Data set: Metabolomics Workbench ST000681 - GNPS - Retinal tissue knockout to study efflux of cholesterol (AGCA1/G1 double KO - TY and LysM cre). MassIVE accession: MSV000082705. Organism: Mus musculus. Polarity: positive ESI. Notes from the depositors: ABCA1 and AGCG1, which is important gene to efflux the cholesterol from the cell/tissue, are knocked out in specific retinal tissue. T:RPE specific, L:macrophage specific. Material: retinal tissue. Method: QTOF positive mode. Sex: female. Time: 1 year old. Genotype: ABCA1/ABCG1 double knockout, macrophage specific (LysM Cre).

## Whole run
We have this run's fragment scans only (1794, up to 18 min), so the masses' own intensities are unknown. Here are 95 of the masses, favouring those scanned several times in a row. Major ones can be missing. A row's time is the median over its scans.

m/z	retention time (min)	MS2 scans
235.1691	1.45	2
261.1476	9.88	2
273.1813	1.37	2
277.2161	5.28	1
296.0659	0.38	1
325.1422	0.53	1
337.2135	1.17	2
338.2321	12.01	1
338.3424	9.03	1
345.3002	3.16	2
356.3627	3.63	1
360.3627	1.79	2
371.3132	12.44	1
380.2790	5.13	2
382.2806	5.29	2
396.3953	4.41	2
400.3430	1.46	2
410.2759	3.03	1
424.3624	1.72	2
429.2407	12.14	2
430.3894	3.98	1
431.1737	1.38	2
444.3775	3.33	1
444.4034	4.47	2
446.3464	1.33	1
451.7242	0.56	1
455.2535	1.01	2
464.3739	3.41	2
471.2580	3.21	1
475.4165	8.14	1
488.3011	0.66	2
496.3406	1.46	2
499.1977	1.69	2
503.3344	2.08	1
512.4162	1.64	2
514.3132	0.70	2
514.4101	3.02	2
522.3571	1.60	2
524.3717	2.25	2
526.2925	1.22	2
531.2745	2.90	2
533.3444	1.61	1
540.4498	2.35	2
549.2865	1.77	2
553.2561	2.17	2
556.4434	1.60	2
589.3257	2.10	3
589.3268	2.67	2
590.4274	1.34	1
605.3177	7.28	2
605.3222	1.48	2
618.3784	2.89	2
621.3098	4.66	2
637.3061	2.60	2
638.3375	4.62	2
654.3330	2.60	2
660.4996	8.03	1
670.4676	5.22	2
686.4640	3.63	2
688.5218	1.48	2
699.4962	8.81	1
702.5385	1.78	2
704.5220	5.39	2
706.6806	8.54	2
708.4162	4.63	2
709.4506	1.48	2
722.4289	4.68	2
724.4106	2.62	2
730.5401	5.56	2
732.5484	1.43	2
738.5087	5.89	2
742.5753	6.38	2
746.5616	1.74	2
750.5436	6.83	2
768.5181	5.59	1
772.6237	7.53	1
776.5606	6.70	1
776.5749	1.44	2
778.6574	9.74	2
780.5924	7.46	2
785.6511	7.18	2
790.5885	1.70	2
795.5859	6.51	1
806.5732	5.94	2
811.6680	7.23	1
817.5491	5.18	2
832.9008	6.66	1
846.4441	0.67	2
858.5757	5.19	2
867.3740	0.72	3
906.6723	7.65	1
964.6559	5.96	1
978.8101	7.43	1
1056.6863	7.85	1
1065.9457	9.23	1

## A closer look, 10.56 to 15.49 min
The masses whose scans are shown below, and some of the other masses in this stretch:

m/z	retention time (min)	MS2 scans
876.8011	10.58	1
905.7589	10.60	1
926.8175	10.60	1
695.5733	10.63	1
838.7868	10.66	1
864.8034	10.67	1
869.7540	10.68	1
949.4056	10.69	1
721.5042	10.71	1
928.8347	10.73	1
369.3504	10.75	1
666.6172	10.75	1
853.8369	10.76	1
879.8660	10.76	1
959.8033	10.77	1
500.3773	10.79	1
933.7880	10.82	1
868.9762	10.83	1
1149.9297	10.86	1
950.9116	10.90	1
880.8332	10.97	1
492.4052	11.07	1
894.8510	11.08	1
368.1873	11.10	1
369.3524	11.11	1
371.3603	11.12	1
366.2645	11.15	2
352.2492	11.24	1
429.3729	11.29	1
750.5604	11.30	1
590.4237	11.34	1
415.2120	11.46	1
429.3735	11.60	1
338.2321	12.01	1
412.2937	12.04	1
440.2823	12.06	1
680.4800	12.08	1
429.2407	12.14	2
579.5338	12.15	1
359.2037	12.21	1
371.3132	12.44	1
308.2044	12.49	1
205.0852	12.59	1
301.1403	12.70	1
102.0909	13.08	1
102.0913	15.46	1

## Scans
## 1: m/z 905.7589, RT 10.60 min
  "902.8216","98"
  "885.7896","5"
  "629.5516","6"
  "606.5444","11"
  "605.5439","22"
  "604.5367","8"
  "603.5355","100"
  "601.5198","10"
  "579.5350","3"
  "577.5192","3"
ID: C59H101O6+; most likely C59H100O6 as [M+H]+. No structure assigned.

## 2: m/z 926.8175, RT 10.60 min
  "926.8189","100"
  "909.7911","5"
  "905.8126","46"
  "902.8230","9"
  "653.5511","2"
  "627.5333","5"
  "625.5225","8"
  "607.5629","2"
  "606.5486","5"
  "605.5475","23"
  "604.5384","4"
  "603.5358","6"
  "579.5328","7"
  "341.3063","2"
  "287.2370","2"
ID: Ion formula C59H108NO6+; adduct and structure open.

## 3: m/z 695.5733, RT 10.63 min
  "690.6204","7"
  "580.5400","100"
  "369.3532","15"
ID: Best ion formula, uncertain: C47H76NaO2+. Another ion of the same compound would help confirm this. Much of the strong signal is not assigned to this ion.

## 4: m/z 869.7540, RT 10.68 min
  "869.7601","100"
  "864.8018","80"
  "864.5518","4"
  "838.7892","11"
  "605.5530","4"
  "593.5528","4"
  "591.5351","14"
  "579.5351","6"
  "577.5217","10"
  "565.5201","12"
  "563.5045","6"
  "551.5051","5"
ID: Ion formula C54H102NaO6+; adduct and structure open. Another ion of the same compound would help confirm this.

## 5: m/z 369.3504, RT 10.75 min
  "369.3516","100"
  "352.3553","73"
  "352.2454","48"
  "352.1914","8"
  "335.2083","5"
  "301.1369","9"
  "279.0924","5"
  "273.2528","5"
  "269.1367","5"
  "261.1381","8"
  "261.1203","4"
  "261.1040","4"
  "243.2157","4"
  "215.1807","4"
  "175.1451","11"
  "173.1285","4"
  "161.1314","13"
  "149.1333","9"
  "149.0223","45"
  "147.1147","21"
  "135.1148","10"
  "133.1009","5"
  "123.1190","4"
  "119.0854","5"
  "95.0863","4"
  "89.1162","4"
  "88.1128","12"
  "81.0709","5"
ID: Best ion formula, uncertain: C27H45+. This scan alone may not settle the call. Much of the strong signal is not assigned to this ion.

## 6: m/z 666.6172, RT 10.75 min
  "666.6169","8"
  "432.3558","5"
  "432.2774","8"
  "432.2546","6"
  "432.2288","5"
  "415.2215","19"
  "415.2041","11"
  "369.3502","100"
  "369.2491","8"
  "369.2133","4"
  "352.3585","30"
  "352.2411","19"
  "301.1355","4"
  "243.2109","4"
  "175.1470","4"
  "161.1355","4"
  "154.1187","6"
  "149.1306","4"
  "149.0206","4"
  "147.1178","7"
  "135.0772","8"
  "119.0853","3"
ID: Best ion formula, uncertain: C45H80NO2+. Likely class: Steroids and steroid derivatives.
Fragment ions:
  175.1470: C13H19+
  243.2109: C18H27+
  352.3585: C23H46NO+
  369.3502: C27H45+
  666.6169: precursor

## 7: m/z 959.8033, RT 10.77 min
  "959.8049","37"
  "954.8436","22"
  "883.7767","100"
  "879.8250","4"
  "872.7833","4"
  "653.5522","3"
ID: Best ion formula, uncertain: C61H108NaO6+.
Fragment ions:
  883.7767: C57H103O6+
  959.8049: precursor

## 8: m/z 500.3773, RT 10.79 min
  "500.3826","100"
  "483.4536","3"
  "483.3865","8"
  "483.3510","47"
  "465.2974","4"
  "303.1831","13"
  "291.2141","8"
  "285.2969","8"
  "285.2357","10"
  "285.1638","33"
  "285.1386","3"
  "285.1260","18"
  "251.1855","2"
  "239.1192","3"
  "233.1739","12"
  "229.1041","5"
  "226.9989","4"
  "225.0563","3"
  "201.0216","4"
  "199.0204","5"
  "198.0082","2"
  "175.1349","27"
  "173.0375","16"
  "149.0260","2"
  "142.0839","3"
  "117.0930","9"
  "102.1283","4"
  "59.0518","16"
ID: Neutral losses: NH3 to 483.3510. Low-mass fragments fit 102.1283 C6H16N+.

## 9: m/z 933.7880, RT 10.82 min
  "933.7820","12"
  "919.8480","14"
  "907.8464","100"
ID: Best ion formula, uncertain: C59H106NaO6+. Another ion of the same compound would help confirm this. Much of the strong signal is not assigned to this ion.

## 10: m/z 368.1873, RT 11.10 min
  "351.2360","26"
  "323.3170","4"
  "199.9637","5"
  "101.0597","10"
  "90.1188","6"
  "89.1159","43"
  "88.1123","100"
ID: Low-mass fragments fit 101.0597 C5H9O2+, 88.1123 C5H14N+.

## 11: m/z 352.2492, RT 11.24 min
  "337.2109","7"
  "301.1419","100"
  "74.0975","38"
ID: Ion formula C20H34NO4+; adduct and structure open. This scan alone may not settle the call. Much of the strong signal is not assigned to this ion.

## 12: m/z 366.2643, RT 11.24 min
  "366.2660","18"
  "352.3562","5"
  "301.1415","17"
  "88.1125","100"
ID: Best ion formula, uncertain: C21H36NO4+. This scan alone may not settle the call.
Structure candidates for C21H32O4 [M+NH4]+, most likely first:
  CC(=O)C1(O)CCC2C3CCC4CC(O)CCC4(C)C3C(=O)CC21C, p=0.21
  something else, p=0.79
Fragment ions:
  88.1125: C5H14N+
  366.2660: precursor

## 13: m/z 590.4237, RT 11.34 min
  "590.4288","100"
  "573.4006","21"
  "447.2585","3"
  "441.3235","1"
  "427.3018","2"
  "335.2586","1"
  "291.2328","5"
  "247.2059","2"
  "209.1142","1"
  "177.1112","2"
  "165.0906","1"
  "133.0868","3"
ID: [M+NH4]+ of C31H56O9; a weak lead is CCCCCCCCCc1ccc(OCCOCCOCCOCCOCCOCCOCCOCCO)cc1 or something close to it. Likely class: Phenol ethers.
Structure candidates for C31H56O9 [M+NH4]+, most likely first:
  CCCCCCCCCc1ccc(OCCOCCOCCOCCOCCOCCOCCOCCO)cc1, p=0.25
  CCCCCCC(C)(C)c1ccc(OCCOCCOCCOCCOCCOCCOCCOCCO)cc1, p=0.11
  CCCCC(CCCC)c1ccc(OCCOCCOCCOCCOCCOCCOCCOCCO)cc1, p=0.04
  CCC(C)CCC(CC)c1ccc(OCCOCCOCCOCCOCCOCCOCCOCCO)cc1, p=0.04
  something else, p=0.56
Fragment ions:
  165.0906: C10H13O2+
  247.2059: C17H27O+
  291.2328: C19H31O2+
  447.2585: C22H39O9+
  573.4006: C31H57O9+
  590.4288: precursor

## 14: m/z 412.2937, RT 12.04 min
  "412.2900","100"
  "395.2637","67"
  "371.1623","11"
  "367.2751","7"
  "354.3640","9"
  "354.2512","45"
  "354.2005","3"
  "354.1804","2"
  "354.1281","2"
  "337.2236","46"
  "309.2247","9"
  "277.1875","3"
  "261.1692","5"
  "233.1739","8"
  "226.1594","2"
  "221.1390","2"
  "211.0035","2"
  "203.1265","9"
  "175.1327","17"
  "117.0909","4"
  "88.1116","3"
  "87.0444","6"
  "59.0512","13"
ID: Low-mass fragments fit 117.0909 C6H13O2+, 87.0444 C4H7O2+.

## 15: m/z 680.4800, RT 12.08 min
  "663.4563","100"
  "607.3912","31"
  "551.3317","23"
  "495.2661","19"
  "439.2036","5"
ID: Likely Tris(2,4-di-tert-butylphenyl)phosphate, CC(C)(C)c1ccc(OP(=O)(Oc2ccc(C(C)(C)C)cc2C(C)(C)C)Oc2ccc(C(C)(C)C)cc2C(C)(C)C)c(C(C)(C)C)c1 (C42H63O4P, [M+NH4]+). Likely class: Organic phosphoric acids and derivatives.
Structure candidates for C42H63O4P [M+NH4]+, most likely first:
  Tris(2,4-di-tert-butylphenyl)phosphate, CC(C)(C)c1ccc(OP(=O)(Oc2ccc(C(C)(C)C)cc2C(C)(C)C)Oc2ccc(C(C)(C)C)cc2C(C)(C)C)c(C(C)(C)C)c1, p=0.73
  tris(3,5-ditert-butylphenyl) phosphate, CC(C)(C)c1cc(OP(=O)(Oc2cc(C(C)(C)C)cc(C(C)(C)C)c2)Oc2cc(C(C)(C)C)cc(C(C)(C)C)c2)cc(C(C)(C)C)c1, p=0.04
  something else, p=0.23
Fragment ions:
  439.2036: C26H32O4P+
  495.2661: C30H40O4P+
  607.3912: C38H56O4P+
  663.4563: C42H64O4P+

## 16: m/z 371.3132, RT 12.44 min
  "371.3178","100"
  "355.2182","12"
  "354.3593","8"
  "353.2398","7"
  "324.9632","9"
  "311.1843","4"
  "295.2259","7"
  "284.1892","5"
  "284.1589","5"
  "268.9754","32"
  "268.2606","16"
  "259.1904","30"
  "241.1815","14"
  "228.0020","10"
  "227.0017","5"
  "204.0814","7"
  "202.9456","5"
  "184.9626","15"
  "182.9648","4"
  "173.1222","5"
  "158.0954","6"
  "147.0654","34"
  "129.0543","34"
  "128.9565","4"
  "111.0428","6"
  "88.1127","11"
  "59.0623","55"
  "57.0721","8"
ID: Low-mass fragments fit 88.1127 C5H14N+.

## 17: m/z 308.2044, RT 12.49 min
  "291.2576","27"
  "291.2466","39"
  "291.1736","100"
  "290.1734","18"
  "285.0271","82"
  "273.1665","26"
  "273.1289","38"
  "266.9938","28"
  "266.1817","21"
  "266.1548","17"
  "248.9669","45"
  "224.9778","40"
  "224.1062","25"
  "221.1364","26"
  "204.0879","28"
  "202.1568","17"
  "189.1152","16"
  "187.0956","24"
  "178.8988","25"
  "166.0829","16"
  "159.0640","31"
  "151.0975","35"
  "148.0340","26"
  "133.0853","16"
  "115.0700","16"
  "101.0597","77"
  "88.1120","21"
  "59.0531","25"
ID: Neutral losses: H2O + NH3 to 273.1665. Low-mass fragments fit 101.0597 C5H9O2+, 88.1120 C5H14N+.

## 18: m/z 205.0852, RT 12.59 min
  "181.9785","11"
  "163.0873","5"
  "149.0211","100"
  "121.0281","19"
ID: Best ion formula, uncertain: C12H13O3+. This scan alone may not settle the call. Much of the strong signal is not assigned to this ion.

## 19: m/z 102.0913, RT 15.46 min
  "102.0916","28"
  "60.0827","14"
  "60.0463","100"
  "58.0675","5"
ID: Best ion formula, uncertain: C5H12NO+. Much of the strong signal is not assigned to this ion.

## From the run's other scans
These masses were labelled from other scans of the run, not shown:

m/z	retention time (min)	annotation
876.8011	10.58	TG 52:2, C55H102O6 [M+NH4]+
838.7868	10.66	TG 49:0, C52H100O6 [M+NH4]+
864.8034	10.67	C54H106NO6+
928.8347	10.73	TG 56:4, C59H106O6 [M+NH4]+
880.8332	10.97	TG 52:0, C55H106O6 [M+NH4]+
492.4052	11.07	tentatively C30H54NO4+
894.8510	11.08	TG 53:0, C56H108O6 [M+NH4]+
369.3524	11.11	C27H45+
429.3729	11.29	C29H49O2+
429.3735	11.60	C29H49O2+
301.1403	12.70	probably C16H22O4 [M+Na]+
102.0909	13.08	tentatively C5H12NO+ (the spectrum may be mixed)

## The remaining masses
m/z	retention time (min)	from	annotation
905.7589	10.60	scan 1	probably C59H100O6 [M+H]+
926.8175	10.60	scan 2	probably C59H108NO6+
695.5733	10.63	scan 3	tentatively C47H76NaO2+ (the spectrum may be mixed)
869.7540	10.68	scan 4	probably C54H102NaO6+
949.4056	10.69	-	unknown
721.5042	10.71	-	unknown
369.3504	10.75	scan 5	tentatively C27H45+ (the spectrum may be mixed)
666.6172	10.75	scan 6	tentatively C45H80NO2+
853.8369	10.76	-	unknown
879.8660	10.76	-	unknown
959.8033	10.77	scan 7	tentatively C61H108NaO6+
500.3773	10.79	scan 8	unknown
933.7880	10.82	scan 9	tentatively C59H106NaO6+ (the spectrum may be mixed)
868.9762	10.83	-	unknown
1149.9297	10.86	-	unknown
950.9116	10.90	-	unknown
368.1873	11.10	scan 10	unknown
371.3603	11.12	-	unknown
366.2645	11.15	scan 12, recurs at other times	tentatively C21H36NO4+ (perhaps background, or a peak's tail)
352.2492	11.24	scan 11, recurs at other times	probably C20H34NO4+ (the spectrum may be mixed) (perhaps background, or a peak's tail)
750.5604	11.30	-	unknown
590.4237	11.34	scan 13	tentatively CCCCCCCCCc1ccc(OCCOCCOCCOCCOCCOCCOCCOCCO)cc1 or an isomer, C31H56O9 [M+NH4]+, usually a lab contaminant
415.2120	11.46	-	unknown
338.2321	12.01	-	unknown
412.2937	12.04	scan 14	unknown
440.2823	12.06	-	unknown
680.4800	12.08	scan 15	likely Tris(2,4-di-tert-butylphenyl)phosphate, C42H63O4P [M+NH4]+, usually a lab contaminant
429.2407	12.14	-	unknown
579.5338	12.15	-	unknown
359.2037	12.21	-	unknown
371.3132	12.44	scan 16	unknown
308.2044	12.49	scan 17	unknown
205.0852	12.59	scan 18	tentatively C12H13O3+ (the spectrum may be mixed)
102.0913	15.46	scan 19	tentatively C5H12NO+ (the spectrum may be mixed)